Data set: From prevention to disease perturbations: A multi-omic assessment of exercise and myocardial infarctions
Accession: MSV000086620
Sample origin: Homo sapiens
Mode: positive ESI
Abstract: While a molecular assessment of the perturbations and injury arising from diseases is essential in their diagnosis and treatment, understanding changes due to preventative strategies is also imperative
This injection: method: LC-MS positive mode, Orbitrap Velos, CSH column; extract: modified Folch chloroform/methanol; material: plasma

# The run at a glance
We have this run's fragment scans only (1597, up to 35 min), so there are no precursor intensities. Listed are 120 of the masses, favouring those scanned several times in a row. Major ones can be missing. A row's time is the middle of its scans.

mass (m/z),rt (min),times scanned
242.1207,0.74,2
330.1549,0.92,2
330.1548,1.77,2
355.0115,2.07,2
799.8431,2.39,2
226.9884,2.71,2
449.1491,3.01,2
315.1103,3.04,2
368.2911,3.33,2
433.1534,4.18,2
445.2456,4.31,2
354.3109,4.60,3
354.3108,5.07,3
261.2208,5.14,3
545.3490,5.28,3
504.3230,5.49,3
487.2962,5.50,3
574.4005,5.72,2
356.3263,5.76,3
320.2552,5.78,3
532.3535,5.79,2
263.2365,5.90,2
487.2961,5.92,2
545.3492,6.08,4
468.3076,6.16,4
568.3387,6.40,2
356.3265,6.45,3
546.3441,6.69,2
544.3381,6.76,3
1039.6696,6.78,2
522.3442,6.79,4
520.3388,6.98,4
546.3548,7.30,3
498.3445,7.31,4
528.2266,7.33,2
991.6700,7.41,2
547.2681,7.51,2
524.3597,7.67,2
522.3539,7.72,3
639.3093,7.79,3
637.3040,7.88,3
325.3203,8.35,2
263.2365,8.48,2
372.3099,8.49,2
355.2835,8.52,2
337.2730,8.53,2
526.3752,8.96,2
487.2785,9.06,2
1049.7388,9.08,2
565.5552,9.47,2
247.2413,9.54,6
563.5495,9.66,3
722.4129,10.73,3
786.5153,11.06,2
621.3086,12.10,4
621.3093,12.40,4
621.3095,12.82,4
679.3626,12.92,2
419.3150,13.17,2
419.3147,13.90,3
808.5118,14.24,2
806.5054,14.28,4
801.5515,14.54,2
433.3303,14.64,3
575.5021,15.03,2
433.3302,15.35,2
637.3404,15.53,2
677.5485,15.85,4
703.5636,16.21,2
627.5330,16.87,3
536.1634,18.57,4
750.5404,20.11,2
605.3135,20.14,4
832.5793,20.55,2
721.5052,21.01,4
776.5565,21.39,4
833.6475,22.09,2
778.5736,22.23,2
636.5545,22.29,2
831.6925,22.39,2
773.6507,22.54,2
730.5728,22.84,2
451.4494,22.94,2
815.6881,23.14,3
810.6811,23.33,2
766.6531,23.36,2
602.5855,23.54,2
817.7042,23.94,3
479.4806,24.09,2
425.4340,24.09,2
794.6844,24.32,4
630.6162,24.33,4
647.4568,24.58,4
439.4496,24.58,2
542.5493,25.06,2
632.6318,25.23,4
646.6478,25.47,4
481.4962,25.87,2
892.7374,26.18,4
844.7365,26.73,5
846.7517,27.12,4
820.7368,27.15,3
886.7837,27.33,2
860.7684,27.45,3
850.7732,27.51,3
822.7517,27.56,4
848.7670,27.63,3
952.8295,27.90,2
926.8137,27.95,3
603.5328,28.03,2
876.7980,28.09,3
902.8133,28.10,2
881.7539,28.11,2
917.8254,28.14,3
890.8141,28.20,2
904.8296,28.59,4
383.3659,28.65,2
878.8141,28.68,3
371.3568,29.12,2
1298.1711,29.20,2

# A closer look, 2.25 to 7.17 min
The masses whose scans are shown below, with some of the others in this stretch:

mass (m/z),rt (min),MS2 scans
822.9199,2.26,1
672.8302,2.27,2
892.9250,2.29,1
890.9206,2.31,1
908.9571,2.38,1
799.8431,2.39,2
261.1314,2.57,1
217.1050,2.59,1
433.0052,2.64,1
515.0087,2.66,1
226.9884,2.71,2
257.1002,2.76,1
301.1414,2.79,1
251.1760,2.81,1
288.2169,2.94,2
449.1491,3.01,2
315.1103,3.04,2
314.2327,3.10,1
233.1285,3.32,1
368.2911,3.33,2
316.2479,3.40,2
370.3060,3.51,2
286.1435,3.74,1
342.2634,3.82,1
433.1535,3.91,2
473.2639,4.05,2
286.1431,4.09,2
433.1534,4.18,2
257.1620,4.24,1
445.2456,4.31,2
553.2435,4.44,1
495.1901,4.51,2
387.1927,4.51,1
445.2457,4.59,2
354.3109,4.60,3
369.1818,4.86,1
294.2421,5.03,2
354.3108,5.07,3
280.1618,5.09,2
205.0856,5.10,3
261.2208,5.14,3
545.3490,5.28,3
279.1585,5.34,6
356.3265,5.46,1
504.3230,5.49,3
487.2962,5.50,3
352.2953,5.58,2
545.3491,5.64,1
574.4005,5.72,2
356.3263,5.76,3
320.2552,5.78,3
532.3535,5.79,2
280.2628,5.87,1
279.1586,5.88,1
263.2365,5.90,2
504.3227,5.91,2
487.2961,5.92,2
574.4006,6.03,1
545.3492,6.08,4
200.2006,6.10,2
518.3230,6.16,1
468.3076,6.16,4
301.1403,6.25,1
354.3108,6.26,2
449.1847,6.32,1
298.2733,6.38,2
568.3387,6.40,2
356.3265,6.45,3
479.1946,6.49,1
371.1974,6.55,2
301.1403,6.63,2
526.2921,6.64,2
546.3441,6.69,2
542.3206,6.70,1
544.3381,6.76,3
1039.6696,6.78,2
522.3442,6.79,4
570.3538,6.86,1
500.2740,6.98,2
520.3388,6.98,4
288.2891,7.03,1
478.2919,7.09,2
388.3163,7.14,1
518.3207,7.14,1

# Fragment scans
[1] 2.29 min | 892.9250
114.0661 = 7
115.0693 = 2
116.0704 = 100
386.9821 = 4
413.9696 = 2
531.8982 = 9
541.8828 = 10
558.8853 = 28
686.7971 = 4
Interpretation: By mass alone: 116.0704 C5H10NO2+, 114.0661 C4H8N3O+. No confident formula. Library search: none.

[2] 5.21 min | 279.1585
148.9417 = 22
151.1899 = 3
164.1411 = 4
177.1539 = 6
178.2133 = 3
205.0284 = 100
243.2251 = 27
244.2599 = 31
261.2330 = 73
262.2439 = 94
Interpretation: Composition C16H23O4+; not identified further. This scan alone may not settle the call. Much of the strong signal is not assigned to this ion.

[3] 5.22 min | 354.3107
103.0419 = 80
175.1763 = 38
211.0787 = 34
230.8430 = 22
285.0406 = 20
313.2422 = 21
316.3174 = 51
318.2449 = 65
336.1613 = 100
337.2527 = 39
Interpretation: Likely siloxane background ion. This scan alone may not settle the call. Confidence 0.93.

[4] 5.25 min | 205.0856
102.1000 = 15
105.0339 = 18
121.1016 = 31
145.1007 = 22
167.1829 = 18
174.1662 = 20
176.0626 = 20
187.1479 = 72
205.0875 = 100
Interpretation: Ion formula probably C12H13O3+. This scan alone may not settle the call.

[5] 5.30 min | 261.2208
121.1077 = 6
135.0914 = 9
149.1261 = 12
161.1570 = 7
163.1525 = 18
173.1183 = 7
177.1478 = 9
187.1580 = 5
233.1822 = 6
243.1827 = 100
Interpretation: Ion formula probably C18H29O+. This scan alone may not settle the call. Much of the strong signal is not assigned to this ion.

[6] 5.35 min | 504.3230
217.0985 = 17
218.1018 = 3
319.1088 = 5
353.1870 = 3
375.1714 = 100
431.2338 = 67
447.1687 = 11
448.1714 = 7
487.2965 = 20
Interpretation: Ion formula probably C29H47NO4P+. Confidence 0.59.
Possible structures for C29H43O4P [M+NH4]+ (probability): CC(C)(C)c1cc2c(c(C(C)(C)C)c1)OP(=O)(O)Oc1c(cc(C(C)(C)C)cc1C(C)(C)C)C2: 0.47; not listed: 0.53
Fragment ions: 217.0985 C10H18O3P+; 319.1088 C17H20O4P+ loss of C12H27N; 375.1714 C21H28O4P+ loss of C8H19N; 431.2338 C25H36O4P+ loss of C4H11N; 487.2965 C29H44O4P+ loss of NH3

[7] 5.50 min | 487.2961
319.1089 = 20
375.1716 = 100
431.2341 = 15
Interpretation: [M+H]+ of C29H43O4P; best candidate, uncertain: CC(C)(C)c1cc2c(c(C(C)(C)C)c1)OP(=O)(O)Oc1c(cc(C(C)(C)C)cc1C(C)(C)C)C2. Confidence 0.54. Likely class: Organic phosphoric acids and derivatives.
Possible structures for C29H43O4P [M+H]+ (probability): CC(C)(C)c1cc2c(c(C(C)(C)C)c1)OP(=O)(O)Oc1c(cc(C(C)(C)C)cc1C(C)(C)C)C2: 0.54; CC(C)(C)c1ccc2c(C(C)(C)C)c1Cc1c(C(C)(C)C)ccc(c1C(C)(C)C)OP(=O)(O)O2: 0.04; COP1(=O)Oc2c(cc(C(C)(C)C)cc2C(C)(C)C)-c2cc(C(C)(C)C)cc(C(C)(C)C)c2O1: 0.04; CC(C)(C)c1cc2c(c(C(C)(C)C)c1)Cc1c(cc(C(C)(C)C)cc1C(C)(C)C)OP(=O)(O)O2: 0.04; not listed: 0.34
Fragment ions: 319.1089 C17H20O4P+ loss of C12H24; 375.1716 C21H28O4P+ loss of C8H16; 431.2341 C25H36O4P+ loss of C4H8

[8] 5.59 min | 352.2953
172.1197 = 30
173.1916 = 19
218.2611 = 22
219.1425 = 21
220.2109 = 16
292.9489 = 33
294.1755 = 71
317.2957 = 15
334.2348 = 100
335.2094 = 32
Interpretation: Ion formula probably C20H38N3O2+. This scan alone may not settle the call. Much of the strong signal is not assigned to this ion.

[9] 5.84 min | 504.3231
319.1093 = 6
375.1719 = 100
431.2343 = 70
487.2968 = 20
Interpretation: Ion formula probably C29H47NO4P+. Confidence 0.59.
Possible structures for C29H43O4P [M+NH4]+ (probability): CC(C)(C)c1cc2c(c(C(C)(C)C)c1)OP(=O)(O)Oc1c(cc(C(C)(C)C)cc1C(C)(C)C)C2: 0.47; not listed: 0.53
Fragment ions: 319.1093 C17H20O4P+ loss of C12H27N; 375.1719 C21H28O4P+ loss of C8H19N; 431.2343 C25H36O4P+ loss of C4H11N; 487.2968 C29H44O4P+ loss of NH3

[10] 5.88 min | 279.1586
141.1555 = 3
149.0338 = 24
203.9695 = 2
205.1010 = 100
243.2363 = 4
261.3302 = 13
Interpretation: Composition C16H23O4+; not identified further. This scan alone may not settle the call.

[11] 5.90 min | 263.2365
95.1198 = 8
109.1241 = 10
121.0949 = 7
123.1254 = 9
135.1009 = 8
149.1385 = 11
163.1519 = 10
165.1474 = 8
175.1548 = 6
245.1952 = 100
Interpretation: Composition C18H31O+; not identified further. This scan alone may not settle the call. Much of the strong signal is not assigned to this ion.

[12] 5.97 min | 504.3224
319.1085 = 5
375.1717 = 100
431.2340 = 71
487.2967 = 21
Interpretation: Ion formula probably C29H47NO4P+. Confidence 0.59.
Possible structures for C29H43O4P [M+NH4]+ (probability): CC(C)(C)c1cc2c(c(C(C)(C)C)c1)OP(=O)(O)Oc1c(cc(C(C)(C)C)cc1C(C)(C)C)C2: 0.47; not listed: 0.53
Fragment ions: 319.1085 C17H20O4P+ loss of C12H27N; 375.1717 C21H28O4P+ loss of C8H19N; 431.2340 C25H36O4P+ loss of C4H11N; 487.2967 C29H44O4P+ loss of NH3

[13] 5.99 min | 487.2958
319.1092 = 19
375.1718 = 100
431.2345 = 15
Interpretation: [M+H]+ of C29H43O4P; best candidate, uncertain: CC(C)(C)c1cc2c(c(C(C)(C)C)c1)OP(=O)(O)Oc1c(cc(C(C)(C)C)cc1C(C)(C)C)C2. Confidence 0.54. Likely class: Organic phosphoric acids and derivatives.
Possible structures for C29H43O4P [M+H]+ (probability): CC(C)(C)c1cc2c(c(C(C)(C)C)c1)OP(=O)(O)Oc1c(cc(C(C)(C)C)cc1C(C)(C)C)C2: 0.54; CC(C)(C)c1ccc2c(C(C)(C)C)c1Cc1c(C(C)(C)C)ccc(c1C(C)(C)C)OP(=O)(O)O2: 0.04; COP1(=O)Oc2c(cc(C(C)(C)C)cc2C(C)(C)C)-c2cc(C(C)(C)C)cc(C(C)(C)C)c2O1: 0.04; CC(C)(C)c1cc2c(c(C(C)(C)C)c1)Cc1c(cc(C(C)(C)C)cc1C(C)(C)C)OP(=O)(O)O2: 0.04; not listed: 0.34
Fragment ions: 319.1092 C17H20O4P+ loss of C12H24; 375.1718 C21H28O4P+ loss of C8H16; 431.2345 C25H36O4P+ loss of C4H8

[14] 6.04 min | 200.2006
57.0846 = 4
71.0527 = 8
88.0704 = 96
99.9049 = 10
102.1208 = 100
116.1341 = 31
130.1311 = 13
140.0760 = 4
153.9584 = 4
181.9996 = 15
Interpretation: Ion formula probably C12H26NO+. Much of the strong signal is not assigned to this ion.

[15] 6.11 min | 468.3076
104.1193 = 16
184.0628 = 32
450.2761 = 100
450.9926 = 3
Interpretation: Ion formula probably C22H47NO7P+.

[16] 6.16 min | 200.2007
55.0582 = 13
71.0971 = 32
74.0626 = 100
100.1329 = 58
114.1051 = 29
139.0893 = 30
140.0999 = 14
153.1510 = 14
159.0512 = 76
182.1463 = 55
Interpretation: Ion formula probably C12H26NO+. Much of the strong signal is not assigned to this ion.

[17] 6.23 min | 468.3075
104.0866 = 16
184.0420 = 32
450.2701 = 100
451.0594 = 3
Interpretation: Composition C22H47NO7P+; not identified further. This scan alone may not settle the call.

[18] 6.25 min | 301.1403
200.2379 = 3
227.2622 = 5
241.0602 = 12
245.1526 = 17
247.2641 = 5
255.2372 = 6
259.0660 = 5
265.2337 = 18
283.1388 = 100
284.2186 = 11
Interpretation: Composition C16H22NaO4+; not identified further. This ion alone may not settle the call.

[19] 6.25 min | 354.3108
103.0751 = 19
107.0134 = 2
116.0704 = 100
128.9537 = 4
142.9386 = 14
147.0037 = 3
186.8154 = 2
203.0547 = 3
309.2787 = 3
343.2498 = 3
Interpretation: By mass alone: 116.0704 C5H10NO2+, 103.0751 C5H11O2+. Tentative formulas, best first: C20H40N3O2+ 0.42. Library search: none.

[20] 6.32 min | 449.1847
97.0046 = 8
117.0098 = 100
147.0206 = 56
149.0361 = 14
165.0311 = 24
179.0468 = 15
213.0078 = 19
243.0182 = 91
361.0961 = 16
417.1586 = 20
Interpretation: Ion formula probably C20H35O7P2+. Confidence 0.58.
Fragment ions: 97.0046 CH6O3P+; 147.0206 C5H8O3P+; 149.0361 C5H10O3P+; 165.0311 C5H10O4P+; 179.0468 C6H12O4P+; 213.0078 C5H11O5P2+; 243.0182 C6H13O6P2+; 361.0961 C15H23O6P2+ loss of C5H12O; 417.1586 C19H31O6P2+ loss of CH4O

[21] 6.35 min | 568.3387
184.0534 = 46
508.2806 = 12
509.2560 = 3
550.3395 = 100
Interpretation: Composition C30H51NO7P+; not identified further. This scan alone may not settle the call. Much of the strong signal is not assigned to this ion.

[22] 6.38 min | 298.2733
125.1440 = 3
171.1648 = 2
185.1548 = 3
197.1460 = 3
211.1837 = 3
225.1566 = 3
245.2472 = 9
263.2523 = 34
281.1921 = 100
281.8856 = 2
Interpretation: Ion formula probably C18H36NO2+. Much of the strong signal is not assigned to this ion.

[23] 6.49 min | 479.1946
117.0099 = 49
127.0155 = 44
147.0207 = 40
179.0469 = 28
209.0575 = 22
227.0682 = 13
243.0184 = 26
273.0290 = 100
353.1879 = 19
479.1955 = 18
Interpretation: C21H37O8P2+; most likely C21H36O8P2 as [M+H]+. No structure assigned. Confidence 0.81.
Possible structures for C21H36O8P2 [M+H]+ (probability): COP(=O)(OC)OCC1(CO)COP(Oc2ccc(C(C)(C)C)cc2C(C)(C)C)OC1 (in silico): 0.13; not listed: 0.87
Fragment ions: 127.0155 C2H8O4P+; 147.0207 C5H8O3P+; 179.0469 C6H12O4P+; 209.0575 C7H14O5P+; 243.0184 C6H13O6P2+; 273.0290 C7H15O7P2+; 353.1879 C19H30O4P+ loss of C2H7O4P; 479.1955 precursor

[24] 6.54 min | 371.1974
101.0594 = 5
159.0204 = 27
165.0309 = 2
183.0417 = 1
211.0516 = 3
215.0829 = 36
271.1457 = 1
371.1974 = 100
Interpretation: Likely metal adduct ion. Confidence 0.51.

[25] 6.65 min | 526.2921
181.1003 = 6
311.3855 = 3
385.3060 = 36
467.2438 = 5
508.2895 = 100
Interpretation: Composition C27H45NO7P+; not identified further. This scan alone may not settle the call.

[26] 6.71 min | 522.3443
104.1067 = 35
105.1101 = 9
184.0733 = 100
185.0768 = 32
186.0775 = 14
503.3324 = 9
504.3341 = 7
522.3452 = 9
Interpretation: A weak lead: LPC 18:2, C26H50NO7P, [M+H]+. The selected precursor is its M+2 isotope peak. Confidence 0.66.

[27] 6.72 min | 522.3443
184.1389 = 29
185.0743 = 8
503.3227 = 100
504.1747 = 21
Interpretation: Ion formula probably C26H51NO7P+. The selected precursor is its M+2 isotope peak.

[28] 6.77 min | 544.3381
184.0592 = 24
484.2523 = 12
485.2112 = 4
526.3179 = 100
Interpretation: Ion formula probably C28H51NO7P+. This scan alone may not settle the call. Much of the strong signal is not assigned to this ion.

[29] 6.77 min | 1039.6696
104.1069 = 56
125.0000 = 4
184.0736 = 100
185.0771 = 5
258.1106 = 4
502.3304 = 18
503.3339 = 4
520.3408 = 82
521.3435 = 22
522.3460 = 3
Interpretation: Ion formula probably C52H101N2O14P2+. Confidence 0.84. Likely class: Glycerophospholipids.
Fragment ions: 104.1069 C5H14NO+; 184.0736 C5H15NO4P+

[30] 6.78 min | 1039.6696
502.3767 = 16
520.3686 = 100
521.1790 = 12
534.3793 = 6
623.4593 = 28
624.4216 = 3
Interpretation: Ion formula probably C52H101N2O14P2+. This scan alone may not settle the call. Much of the strong signal is not assigned to this ion.

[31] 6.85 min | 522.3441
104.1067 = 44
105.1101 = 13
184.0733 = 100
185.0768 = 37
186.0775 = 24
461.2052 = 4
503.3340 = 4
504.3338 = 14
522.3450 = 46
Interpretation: Losses from the precursor: H2O to 504.3338. By mass alone: 104.1067 C5H14NO+. Possible markers: 104.1067 (choline). No confident formula. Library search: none.

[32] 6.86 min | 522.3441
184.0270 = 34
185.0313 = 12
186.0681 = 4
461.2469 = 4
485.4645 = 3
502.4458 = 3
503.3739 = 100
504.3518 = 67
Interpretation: Ion formula probably C26H51NO7P+. The selected precursor is its M+2 isotope peak.

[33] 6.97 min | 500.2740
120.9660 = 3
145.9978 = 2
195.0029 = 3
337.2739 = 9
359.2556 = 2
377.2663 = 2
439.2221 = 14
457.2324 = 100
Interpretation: A weak lead: LPE 18:2, C23H44NO7P, [M+Na]+. Confidence 0.53.
Fragment ions: 337.2739 C21H37O3+ loss of C2H7NNaO4P; 439.2221 C21H37NaO6P+ loss of C2H7NO; 457.2324 C21H39NaO7P+ loss of C2H5N

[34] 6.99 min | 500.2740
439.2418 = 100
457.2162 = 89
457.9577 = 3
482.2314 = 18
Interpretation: Composition C23H44NNaO7P+; not identified further. This scan alone may not settle the call.

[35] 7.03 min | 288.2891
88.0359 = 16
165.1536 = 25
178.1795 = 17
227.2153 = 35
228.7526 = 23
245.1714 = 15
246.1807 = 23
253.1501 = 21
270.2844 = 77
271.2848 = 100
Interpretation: Ion formula probably C17H38NO2+.

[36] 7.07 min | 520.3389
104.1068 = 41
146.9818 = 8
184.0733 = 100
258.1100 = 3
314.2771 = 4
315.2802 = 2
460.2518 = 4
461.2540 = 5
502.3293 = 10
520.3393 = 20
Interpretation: C26H51NO7P+; most likely C26H50NO7P as [M+H]+. No structure assigned. Confidence 0.95. Likely class: Glycerophospholipids.
Fragment ions: 104.1068 C5H14NO+; 184.0733 C5H15NO4P+; 502.3293 C26H49NO6P+ loss of H2O; 520.3393 precursor

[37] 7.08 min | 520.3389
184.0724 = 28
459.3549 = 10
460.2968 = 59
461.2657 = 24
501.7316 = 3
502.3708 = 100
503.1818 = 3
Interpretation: Composition C26H51NO7P+; not identified further. This scan alone may not settle the call.

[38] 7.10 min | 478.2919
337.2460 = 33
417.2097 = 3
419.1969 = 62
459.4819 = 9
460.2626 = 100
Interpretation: Composition C23H45NO7P+; not identified further. This scan alone may not settle the call.

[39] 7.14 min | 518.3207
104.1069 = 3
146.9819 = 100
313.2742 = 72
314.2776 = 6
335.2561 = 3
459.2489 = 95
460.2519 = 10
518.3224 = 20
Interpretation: A weak lead: LPC 16:0, C24H50NO7P, [M+Na]+. Confidence 0.64.
Fragment ions: 146.9819 C2H5NaO4P+; 313.2742 C19H37O3+; 459.2489 C21H41NaO7P+ loss of C3H9N; 518.3224 precursor

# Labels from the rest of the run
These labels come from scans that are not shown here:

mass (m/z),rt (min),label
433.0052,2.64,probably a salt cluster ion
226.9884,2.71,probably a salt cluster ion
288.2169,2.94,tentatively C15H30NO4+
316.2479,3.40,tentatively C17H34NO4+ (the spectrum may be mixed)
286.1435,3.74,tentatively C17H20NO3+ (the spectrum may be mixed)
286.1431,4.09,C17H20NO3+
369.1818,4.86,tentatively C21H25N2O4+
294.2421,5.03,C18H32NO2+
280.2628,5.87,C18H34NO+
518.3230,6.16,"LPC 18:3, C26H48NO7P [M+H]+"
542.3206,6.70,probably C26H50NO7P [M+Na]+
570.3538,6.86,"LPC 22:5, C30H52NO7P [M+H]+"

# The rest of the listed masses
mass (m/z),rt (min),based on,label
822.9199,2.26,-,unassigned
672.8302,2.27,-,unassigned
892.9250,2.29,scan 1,unassigned
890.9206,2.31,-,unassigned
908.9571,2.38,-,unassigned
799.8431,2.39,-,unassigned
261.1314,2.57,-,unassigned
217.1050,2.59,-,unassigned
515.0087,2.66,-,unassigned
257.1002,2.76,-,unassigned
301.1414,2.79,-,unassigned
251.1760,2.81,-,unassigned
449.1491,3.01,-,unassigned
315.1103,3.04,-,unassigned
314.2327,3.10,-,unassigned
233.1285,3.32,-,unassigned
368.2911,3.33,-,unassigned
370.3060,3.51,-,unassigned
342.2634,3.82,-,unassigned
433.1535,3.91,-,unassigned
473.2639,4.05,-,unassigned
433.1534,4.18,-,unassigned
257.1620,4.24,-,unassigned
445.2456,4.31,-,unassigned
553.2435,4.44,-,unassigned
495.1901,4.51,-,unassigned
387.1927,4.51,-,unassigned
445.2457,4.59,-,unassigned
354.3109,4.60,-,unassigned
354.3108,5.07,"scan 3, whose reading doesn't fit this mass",unassigned
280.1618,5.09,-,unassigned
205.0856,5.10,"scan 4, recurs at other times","tentatively C12H13O3+ (perhaps background, or a peak's tail)"
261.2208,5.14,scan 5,tentatively C18H29O+ (the spectrum may be mixed)
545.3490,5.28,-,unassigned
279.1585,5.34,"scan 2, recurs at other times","probably C16H23O4+ (the spectrum may be mixed) (perhaps background, or a peak's tail)"
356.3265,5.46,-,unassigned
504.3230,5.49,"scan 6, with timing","probably [M+NH4]+ of the molecule that gives 487.2962 (C29H43O4P), usually a lab contaminant"
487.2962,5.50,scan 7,"tentatively CC(C)(C)c1cc2c(c(C(C)(C)C)c1)OP(=O)(O)Oc1c(cc(C(C)(C)C)cc1C(C)(C)C)C2, C29H43O4P [M+H]+, usually a lab contaminant"
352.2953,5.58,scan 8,tentatively C20H38N3O2+ (the spectrum may be mixed)
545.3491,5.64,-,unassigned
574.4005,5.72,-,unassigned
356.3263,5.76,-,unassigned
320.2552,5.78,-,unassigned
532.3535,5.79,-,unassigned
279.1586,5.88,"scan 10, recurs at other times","probably C16H23O4+ (perhaps background, or a peak's tail)"
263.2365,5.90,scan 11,probably C18H31O+ (the spectrum may be mixed)
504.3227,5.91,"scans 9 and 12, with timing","probably [M+NH4]+ of the molecule that gives 487.2961 (C29H43O4P), usually a lab contaminant"
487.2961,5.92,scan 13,"tentatively CC(C)(C)c1cc2c(c(C(C)(C)C)c1)OP(=O)(O)Oc1c(cc(C(C)(C)C)cc1C(C)(C)C)C2, C29H43O4P [M+H]+, usually a lab contaminant"
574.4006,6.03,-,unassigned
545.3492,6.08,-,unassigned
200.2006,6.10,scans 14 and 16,tentatively C12H26NO+ (the spectrum may be mixed)
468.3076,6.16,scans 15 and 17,tentatively C22H47NO7P+
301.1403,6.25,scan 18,probably C16H22NaO4+
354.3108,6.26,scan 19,unassigned
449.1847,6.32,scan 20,tentatively C20H35O7P2+
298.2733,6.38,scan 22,tentatively C18H36NO2+ (the spectrum may be mixed)
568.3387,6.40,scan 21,probably C30H51NO7P+ (the spectrum may be mixed)
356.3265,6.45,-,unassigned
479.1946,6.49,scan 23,probably C21H36O8P2 [M+H]+
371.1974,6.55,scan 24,probably a metal adduct ion
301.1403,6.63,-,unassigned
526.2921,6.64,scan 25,probably C27H45NO7P+
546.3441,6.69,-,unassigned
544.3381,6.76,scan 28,tentatively C28H51NO7P+ (the spectrum may be mixed)
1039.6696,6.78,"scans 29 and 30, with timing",probably [2M+H]+ of the molecule that gives 542.3206 (C26H50NO7P)
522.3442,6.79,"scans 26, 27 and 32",perhaps an isotope peak of C26H51NO7P+
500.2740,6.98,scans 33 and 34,"tentatively LPE 18:2, C23H44NO7P [M+Na]+"
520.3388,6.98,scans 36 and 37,probably C26H50NO7P [M+H]+
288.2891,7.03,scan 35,tentatively C17H38NO2+
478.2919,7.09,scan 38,probably C23H45NO7P+
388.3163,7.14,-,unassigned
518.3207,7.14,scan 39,"tentatively LPC 16:0, C24H50NO7P [M+Na]+"

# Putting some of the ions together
- At 5.50 min, 2 masses probably come from one molecule, tentatively CC(C)(C)c1cc2c(c(C(C)(C)C)c1)OP(=O)(O)Oc1c(cc(C(C)(C)C)cc1C(C)(C)C)C2 (C29H43O4P), usually a lab contaminant: 487.2962 [M+H]+ and 504.3230 [M+NH4]+.
- At 5.92 min, 2 masses probably come from one molecule, tentatively CC(C)(C)c1cc2c(c(C(C)(C)C)c1)OP(=O)(O)Oc1c(cc(C(C)(C)C)cc1C(C)(C)C)C2 (C29H43O4P), usually a lab contaminant: 487.2961 [M+H]+ and 504.3227 [M+NH4]+.
- At 6.70 min, 2 masses probably come from one molecule, C26H50NO7P: 542.3206 [M+Na]+ and 1039.6696 [2M+H]+.